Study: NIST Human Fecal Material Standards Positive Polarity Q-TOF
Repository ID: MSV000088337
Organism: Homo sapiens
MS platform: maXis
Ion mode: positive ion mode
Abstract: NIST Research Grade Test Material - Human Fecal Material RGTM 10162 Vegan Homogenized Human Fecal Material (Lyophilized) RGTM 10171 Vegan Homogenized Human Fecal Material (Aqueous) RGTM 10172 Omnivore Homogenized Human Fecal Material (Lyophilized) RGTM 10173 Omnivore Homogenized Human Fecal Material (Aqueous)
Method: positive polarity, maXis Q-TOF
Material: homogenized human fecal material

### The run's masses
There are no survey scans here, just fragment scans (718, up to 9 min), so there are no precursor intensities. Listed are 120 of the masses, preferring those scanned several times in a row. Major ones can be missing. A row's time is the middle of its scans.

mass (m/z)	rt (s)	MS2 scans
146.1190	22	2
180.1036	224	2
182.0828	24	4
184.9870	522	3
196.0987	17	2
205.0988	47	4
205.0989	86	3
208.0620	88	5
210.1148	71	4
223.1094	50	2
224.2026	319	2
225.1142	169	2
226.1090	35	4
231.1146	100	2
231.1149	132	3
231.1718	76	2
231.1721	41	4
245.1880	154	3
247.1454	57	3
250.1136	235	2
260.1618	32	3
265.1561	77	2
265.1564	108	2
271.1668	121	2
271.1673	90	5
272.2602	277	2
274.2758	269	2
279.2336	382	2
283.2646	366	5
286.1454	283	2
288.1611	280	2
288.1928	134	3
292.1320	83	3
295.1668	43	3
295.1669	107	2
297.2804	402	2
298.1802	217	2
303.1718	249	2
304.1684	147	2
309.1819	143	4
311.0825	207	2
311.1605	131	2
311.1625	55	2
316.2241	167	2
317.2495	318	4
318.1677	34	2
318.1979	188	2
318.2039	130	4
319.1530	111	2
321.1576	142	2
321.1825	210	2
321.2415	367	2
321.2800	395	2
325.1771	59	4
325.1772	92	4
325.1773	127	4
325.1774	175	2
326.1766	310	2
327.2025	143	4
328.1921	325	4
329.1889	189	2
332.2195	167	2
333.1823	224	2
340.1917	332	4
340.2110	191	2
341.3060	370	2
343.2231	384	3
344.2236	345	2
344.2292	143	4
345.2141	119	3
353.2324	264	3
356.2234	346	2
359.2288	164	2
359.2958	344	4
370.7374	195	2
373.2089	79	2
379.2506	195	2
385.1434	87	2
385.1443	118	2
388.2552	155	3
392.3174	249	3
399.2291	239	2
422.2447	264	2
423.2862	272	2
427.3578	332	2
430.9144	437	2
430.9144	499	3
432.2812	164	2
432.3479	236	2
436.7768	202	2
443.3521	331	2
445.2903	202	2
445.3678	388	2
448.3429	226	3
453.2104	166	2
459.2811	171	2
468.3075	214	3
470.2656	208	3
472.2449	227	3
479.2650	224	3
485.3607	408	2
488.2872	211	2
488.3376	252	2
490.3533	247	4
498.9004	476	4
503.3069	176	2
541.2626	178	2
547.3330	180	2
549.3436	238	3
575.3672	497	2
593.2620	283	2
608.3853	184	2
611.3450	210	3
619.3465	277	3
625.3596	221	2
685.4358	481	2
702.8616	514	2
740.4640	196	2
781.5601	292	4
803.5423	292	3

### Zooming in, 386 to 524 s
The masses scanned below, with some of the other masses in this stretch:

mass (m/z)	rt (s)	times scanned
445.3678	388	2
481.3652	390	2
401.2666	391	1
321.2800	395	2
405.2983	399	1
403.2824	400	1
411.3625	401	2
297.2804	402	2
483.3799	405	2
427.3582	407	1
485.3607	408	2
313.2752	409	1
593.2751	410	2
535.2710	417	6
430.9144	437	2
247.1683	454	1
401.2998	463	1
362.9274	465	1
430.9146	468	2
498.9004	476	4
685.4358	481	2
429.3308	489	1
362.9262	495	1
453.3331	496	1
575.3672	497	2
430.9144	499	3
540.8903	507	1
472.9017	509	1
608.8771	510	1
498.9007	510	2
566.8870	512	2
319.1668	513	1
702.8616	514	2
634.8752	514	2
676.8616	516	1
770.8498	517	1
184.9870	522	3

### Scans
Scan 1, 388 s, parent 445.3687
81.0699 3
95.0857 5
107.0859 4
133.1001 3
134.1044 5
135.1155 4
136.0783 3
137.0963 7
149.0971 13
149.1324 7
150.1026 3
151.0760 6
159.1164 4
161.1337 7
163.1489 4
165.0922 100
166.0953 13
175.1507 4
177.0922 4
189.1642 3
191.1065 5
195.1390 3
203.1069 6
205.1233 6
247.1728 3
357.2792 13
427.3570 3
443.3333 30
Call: C29H49O3+; most likely C29H48O3 as [M+H]+. No structure assigned.
Candidates for C29H48O3 [M+H]+, with the chance of each: Cc1c(C)c2c(c(C)c1O)CC(=O)C(C)(CCCC(C)CCCC(C)CCCC(C)C)O2, p=0.06; Cc1c(C)c2c(c(C)c1O)CCC(C)(CCCC(C)CCCC(C)CCCC(C)C=O)O2 (in silico), p=0.03; Cc1c(C)c2c(c(C)c1O)CCC(C)(C(=O)CCC(C)CCCC(C)CCCC(C)C)O2 (in silico), p=0.03; not listed, p=0.88
Assigned peaks: 357.2792 = C24H37O2+ loss of C5H12O; 205.1233 = C13H17O2+; 203.1069 = C13H15O2+; 191.1065 = C12H15O2+; 177.0922 = C11H13O2+; 165.0922 = C10H13O2+; 161.1337 = C12H17+; 159.1164 = C12H15+; 151.0760 = C9H11O2+; 149.1324 = C11H17+; 149.0971 = C10H13O+; 137.0963 = C9H13O+; 107.0859 = C8H11+; 95.0857 = C7H11+

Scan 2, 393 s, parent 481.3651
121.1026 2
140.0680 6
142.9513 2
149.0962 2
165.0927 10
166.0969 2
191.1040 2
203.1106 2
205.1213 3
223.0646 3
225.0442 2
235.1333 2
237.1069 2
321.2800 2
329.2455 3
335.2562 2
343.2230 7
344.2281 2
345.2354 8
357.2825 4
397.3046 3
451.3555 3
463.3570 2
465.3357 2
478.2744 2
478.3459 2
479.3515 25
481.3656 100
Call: Losses from the precursor: CH2O to 451.3555. Small ions: 121.1026 C9H13+.

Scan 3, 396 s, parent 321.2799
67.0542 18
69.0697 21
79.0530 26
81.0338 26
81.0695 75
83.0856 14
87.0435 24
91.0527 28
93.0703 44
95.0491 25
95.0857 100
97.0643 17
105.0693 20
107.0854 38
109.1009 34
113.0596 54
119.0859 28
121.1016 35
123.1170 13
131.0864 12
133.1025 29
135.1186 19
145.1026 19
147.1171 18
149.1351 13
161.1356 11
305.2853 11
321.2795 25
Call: C21H37O2+; most likely C21H36O2 as [M+H]+. No structure assigned.
Assigned peaks: 321.2795 = C21H37O2+ (precursor); 149.1351 = C11H17+; 147.1171 = C11H15+; 145.1026 = C11H13+; 135.1186 = C10H15+; 133.1025 = C10H13+; 131.0864 = C10H11+; 123.1170 = C9H15+; 121.1016 = C9H13+; 119.0859 = C9H11+; 113.0596 = C6H9O2+; 109.1009 = C8H13+; 107.0854 = C8H11+; 105.0693 = C8H9+; 97.0643 = C6H9O+; 95.0857 = C7H11+; 95.0491 = C6H7O+; 93.0703 = C7H9+; 87.0435 = C4H7O2+; 83.0856 = C6H11+; 81.0695 = C6H9+; 81.0338 = C5H5O+; 79.0530 = C6H7+; 69.0697 = C5H9+; 67.0542 = C5H7+

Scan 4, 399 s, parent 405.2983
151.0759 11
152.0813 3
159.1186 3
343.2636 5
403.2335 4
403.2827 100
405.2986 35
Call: Tentative formulas, best first: C20H41N2O6+, score 0.23; C25H41O4+, score 0.20.

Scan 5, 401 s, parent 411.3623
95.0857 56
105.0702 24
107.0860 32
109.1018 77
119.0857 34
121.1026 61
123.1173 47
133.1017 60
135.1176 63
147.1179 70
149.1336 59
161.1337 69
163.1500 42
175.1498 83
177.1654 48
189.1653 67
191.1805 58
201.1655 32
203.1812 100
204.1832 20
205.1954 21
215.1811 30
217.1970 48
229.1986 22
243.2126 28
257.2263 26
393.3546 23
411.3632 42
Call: C29H47O+; most likely C29H46O as [M+H]+. No structure assigned.
Candidates for C29H46O [M+H]+, with the chance of each: CC1(C)CCC2CCC3(C)C(=CCC4C5(C)CCC(=O)C(C)(C)C5CCC43C)C2C1, p=0.29; CC1CCC2(C)CCC3(C)C(=CCC4C5(C)CCC(=O)C(C)C5CCC43C)C2C1C, p=0.03; not listed, p=0.68
Assigned peaks: 411.3632 = C29H47O+ (precursor); 393.3546 = C29H45+ loss of H2O; 257.2263 = C19H29+; 243.2126 = C18H27+; 229.1986 = C17H25+; 217.1970 = C16H25+; 215.1811 = C16H23+; 205.1954 = C15H25+; 203.1812 = C15H23+; 201.1655 = C15H21+; 191.1805 = C14H23+; 189.1653 = C14H21+; 177.1654 = C13H21+; 175.1498 = C13H19+; 163.1500 = C12H19+; 161.1337 = C12H17+; 149.1336 = C11H17+; 147.1179 = C11H15+; 135.1176 = C10H15+; 133.1017 = C10H13+; 123.1173 = C9H15+; 121.1026 = C9H13+; 119.0857 = C9H11+; 109.1018 = C8H13+; 107.0860 = C8H11+; 105.0702 = C8H9+; 95.0857 = C7H11+

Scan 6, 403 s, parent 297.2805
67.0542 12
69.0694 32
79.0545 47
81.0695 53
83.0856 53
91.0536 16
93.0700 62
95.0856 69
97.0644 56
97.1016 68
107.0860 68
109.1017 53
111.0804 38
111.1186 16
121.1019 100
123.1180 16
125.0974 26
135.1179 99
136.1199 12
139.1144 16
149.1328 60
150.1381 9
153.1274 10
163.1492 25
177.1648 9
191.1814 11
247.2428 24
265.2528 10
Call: A weak lead: FA 18:1 methyl ester, C19H36O2, [M+H]+.
Assigned peaks: 265.2528 = C18H33O+ loss of CH4O; 247.2428 = C18H31+; 163.1492 = C12H19+; 153.1274 = C10H17O+; 149.1328 = C11H17+; 139.1144 = C9H15O+; 135.1179 = C10H15+; 125.0974 = C8H13O+; 123.1180 = C9H15+; 121.1019 = C9H13+; 111.1186 = C8H15+; 111.0804 = C7H11O+; 109.1017 = C8H13+; 107.0860 = C8H11+; 97.1016 = C7H13+; 97.0644 = C6H9O+; 95.0856 = C7H11+; 93.0700 = C7H9+; 91.0536 = C7H7+; 83.0856 = C6H11+; 81.0695 = C6H9+; 79.0545 = C6H7+; 69.0694 = C5H9+; 67.0542 = C5H7+

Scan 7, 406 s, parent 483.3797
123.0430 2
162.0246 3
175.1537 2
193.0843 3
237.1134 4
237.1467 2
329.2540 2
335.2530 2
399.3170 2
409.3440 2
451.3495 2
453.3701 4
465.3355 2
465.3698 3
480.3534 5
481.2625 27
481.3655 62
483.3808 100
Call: Ion formula probably C30H52NaO3+. This scan alone may not settle the call.

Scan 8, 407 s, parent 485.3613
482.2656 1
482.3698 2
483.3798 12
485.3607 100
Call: Ion formula C29H50NaO4+; adduct and structure open. Another ion of the same compound would help confirm this.

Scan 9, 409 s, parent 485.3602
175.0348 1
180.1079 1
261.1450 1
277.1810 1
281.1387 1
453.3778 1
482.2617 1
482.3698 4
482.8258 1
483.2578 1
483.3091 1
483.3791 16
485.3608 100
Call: Ion formula C29H50NaO4+; adduct and structure open. Another ion of the same compound would help confirm this.

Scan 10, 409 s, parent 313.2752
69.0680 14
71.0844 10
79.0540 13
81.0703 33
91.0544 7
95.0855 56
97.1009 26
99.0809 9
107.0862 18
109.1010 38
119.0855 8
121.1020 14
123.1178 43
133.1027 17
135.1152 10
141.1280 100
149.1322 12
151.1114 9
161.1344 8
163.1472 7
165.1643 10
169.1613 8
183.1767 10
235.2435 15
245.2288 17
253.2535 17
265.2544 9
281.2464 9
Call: C19H37O3+; most likely C19H36O3 as [M+H]+. No structure assigned.
Candidates for C19H36O3 [M+H]+, with the chance of each: Methyl 10-oxooctadecanoate, CCCCCCCCC(=O)CCCCCCCCC(=O)OC, p=0.10; not listed, p=0.90
Assigned peaks: 281.2464 = C18H33O2+ loss of CH4O; 265.2544 = C18H33O+ loss of CH4O2; 253.2535 = C17H33O+ loss of C2H4O2; 245.2288 = C18H29+; 235.2435 = C17H31+ loss of C2H6O3; 183.1767 = C12H23O+; 169.1613 = C11H21O+; 165.1643 = C12H21+; 163.1472 = C12H19+; 161.1344 = C12H17+; 151.1114 = C10H15O+; 149.1322 = C11H17+; 141.1280 = C9H17O+; 133.1027 = C10H13+; 123.1178 = C9H15+; 121.1020 = C9H13+; 119.0855 = C9H11+; 109.1010 = C8H13+; 107.0862 = C8H11+; 99.0809 = C6H11O+; 97.1009 = C7H13+; 95.0855 = C7H11+; 91.0544 = C7H7+; 81.0703 = C6H9+; 79.0540 = C6H7+; 71.0844 = C5H11+

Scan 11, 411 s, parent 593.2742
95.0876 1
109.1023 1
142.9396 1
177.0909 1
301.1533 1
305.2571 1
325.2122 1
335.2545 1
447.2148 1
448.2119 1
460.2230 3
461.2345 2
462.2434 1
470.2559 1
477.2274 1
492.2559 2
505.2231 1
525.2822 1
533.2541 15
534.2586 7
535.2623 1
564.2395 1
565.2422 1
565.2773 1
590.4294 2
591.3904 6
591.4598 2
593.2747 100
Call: Ion formula probably C32H42NaO9+.
Assigned peaks: 593.2747 = C32H42NaO9+ (precursor); 565.2773 = C31H42NaO8+ loss of CO; 565.2422 = C30H38NaO9+ loss of C2H4; 533.2541 = C30H38NaO7+ loss of C2H4O2; 447.2148 = C26H32NaO5+; 325.2122 = C20H30NaO2+; 301.1533 = C11H25O9+; 109.1023 = C8H13+; 95.0876 = C7H11+

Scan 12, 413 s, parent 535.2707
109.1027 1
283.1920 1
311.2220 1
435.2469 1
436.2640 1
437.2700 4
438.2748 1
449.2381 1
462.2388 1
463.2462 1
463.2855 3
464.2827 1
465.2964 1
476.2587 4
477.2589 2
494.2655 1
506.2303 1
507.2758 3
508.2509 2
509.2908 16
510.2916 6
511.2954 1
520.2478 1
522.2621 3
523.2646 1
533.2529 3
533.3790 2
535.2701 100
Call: Losses from the precursor: CO to 507.2758. Small ions: 109.1027 C8H13+.

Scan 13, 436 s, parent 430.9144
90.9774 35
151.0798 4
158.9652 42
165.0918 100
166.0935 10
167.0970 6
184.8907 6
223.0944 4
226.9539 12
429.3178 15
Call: Likely salt cluster ion.

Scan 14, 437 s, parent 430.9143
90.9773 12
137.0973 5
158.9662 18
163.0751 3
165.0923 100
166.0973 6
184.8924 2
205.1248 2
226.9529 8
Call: Likely salt cluster ion.

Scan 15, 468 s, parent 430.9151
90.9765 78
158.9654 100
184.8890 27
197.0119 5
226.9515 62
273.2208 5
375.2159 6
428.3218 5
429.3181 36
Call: Likely salt cluster ion.

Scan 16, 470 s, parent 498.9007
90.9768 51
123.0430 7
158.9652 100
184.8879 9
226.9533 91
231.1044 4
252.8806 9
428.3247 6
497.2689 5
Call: Likely salt cluster ion.

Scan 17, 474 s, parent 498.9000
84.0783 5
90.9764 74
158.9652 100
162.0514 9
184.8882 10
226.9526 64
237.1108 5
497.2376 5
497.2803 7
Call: Likely salt cluster ion.

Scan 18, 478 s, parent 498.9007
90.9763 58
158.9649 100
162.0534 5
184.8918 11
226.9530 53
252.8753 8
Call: Likely salt cluster ion.

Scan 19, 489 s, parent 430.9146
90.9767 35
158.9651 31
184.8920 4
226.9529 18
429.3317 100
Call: Likely salt cluster ion. This scan alone may not settle the call.

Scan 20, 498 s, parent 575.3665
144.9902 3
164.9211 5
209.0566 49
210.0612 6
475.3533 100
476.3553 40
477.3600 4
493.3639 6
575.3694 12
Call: Tentative formulas, best first: C29H56N2O5PS+, score 0.77.

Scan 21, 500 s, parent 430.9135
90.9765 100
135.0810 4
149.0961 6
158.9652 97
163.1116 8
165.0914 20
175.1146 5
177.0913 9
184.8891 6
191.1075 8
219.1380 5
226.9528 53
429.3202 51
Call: Likely salt cluster ion.

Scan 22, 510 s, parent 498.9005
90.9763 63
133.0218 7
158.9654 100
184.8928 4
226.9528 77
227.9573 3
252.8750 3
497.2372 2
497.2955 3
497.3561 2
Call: Likely salt cluster ion.

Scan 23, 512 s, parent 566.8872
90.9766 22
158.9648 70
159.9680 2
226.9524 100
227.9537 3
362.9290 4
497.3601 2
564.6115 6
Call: Likely salt cluster ion.

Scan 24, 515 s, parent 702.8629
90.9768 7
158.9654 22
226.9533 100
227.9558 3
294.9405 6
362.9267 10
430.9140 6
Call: Likely salt cluster ion.

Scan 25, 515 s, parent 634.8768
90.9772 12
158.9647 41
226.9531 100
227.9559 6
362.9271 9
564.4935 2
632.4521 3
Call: Likely salt cluster ion.

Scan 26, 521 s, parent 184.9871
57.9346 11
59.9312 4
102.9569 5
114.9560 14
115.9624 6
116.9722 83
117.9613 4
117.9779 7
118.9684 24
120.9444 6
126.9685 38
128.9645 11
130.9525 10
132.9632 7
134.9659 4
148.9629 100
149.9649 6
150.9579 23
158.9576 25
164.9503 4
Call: Likely inorganic or metal-containing ion.

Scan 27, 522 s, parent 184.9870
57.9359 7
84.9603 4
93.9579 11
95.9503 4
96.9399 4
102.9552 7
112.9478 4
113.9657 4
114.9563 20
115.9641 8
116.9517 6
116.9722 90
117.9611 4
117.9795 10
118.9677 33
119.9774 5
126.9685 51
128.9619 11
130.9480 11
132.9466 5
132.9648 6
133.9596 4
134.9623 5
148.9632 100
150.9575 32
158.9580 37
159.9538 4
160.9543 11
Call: Likely inorganic or metal-containing ion.

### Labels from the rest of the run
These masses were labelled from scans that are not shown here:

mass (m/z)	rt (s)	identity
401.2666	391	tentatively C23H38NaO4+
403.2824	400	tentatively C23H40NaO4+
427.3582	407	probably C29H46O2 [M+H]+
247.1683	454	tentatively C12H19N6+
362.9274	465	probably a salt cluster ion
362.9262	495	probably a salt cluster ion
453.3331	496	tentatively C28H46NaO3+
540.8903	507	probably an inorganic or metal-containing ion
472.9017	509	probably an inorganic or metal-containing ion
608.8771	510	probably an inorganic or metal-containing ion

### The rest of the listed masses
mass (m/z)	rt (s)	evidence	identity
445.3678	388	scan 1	probably C29H48O3 [M+H]+
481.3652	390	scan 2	not assigned
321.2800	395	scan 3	probably C21H36O2 [M+H]+
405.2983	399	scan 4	not assigned
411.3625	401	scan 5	probably C29H46O [M+H]+
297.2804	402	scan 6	tentatively FA 18:1 methyl ester, C19H36O2 [M+H]+
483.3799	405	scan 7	tentatively C30H52NaO3+
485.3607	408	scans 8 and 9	probably C29H50NaO4+
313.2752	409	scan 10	probably C19H36O3 [M+H]+
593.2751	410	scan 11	tentatively C32H42NaO9+
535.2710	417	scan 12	not assigned
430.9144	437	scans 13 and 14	probably a salt cluster ion
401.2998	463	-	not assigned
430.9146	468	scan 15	probably a salt cluster ion
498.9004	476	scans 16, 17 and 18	probably a salt cluster ion
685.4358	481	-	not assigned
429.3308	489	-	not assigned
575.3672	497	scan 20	not assigned
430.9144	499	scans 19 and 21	probably a salt cluster ion
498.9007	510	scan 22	probably a salt cluster ion
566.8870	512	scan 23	probably a salt cluster ion
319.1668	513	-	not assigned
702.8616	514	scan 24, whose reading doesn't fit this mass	not assigned
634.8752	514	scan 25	probably a salt cluster ion
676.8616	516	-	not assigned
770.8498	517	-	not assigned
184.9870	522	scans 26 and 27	probably an inorganic or metal-containing ion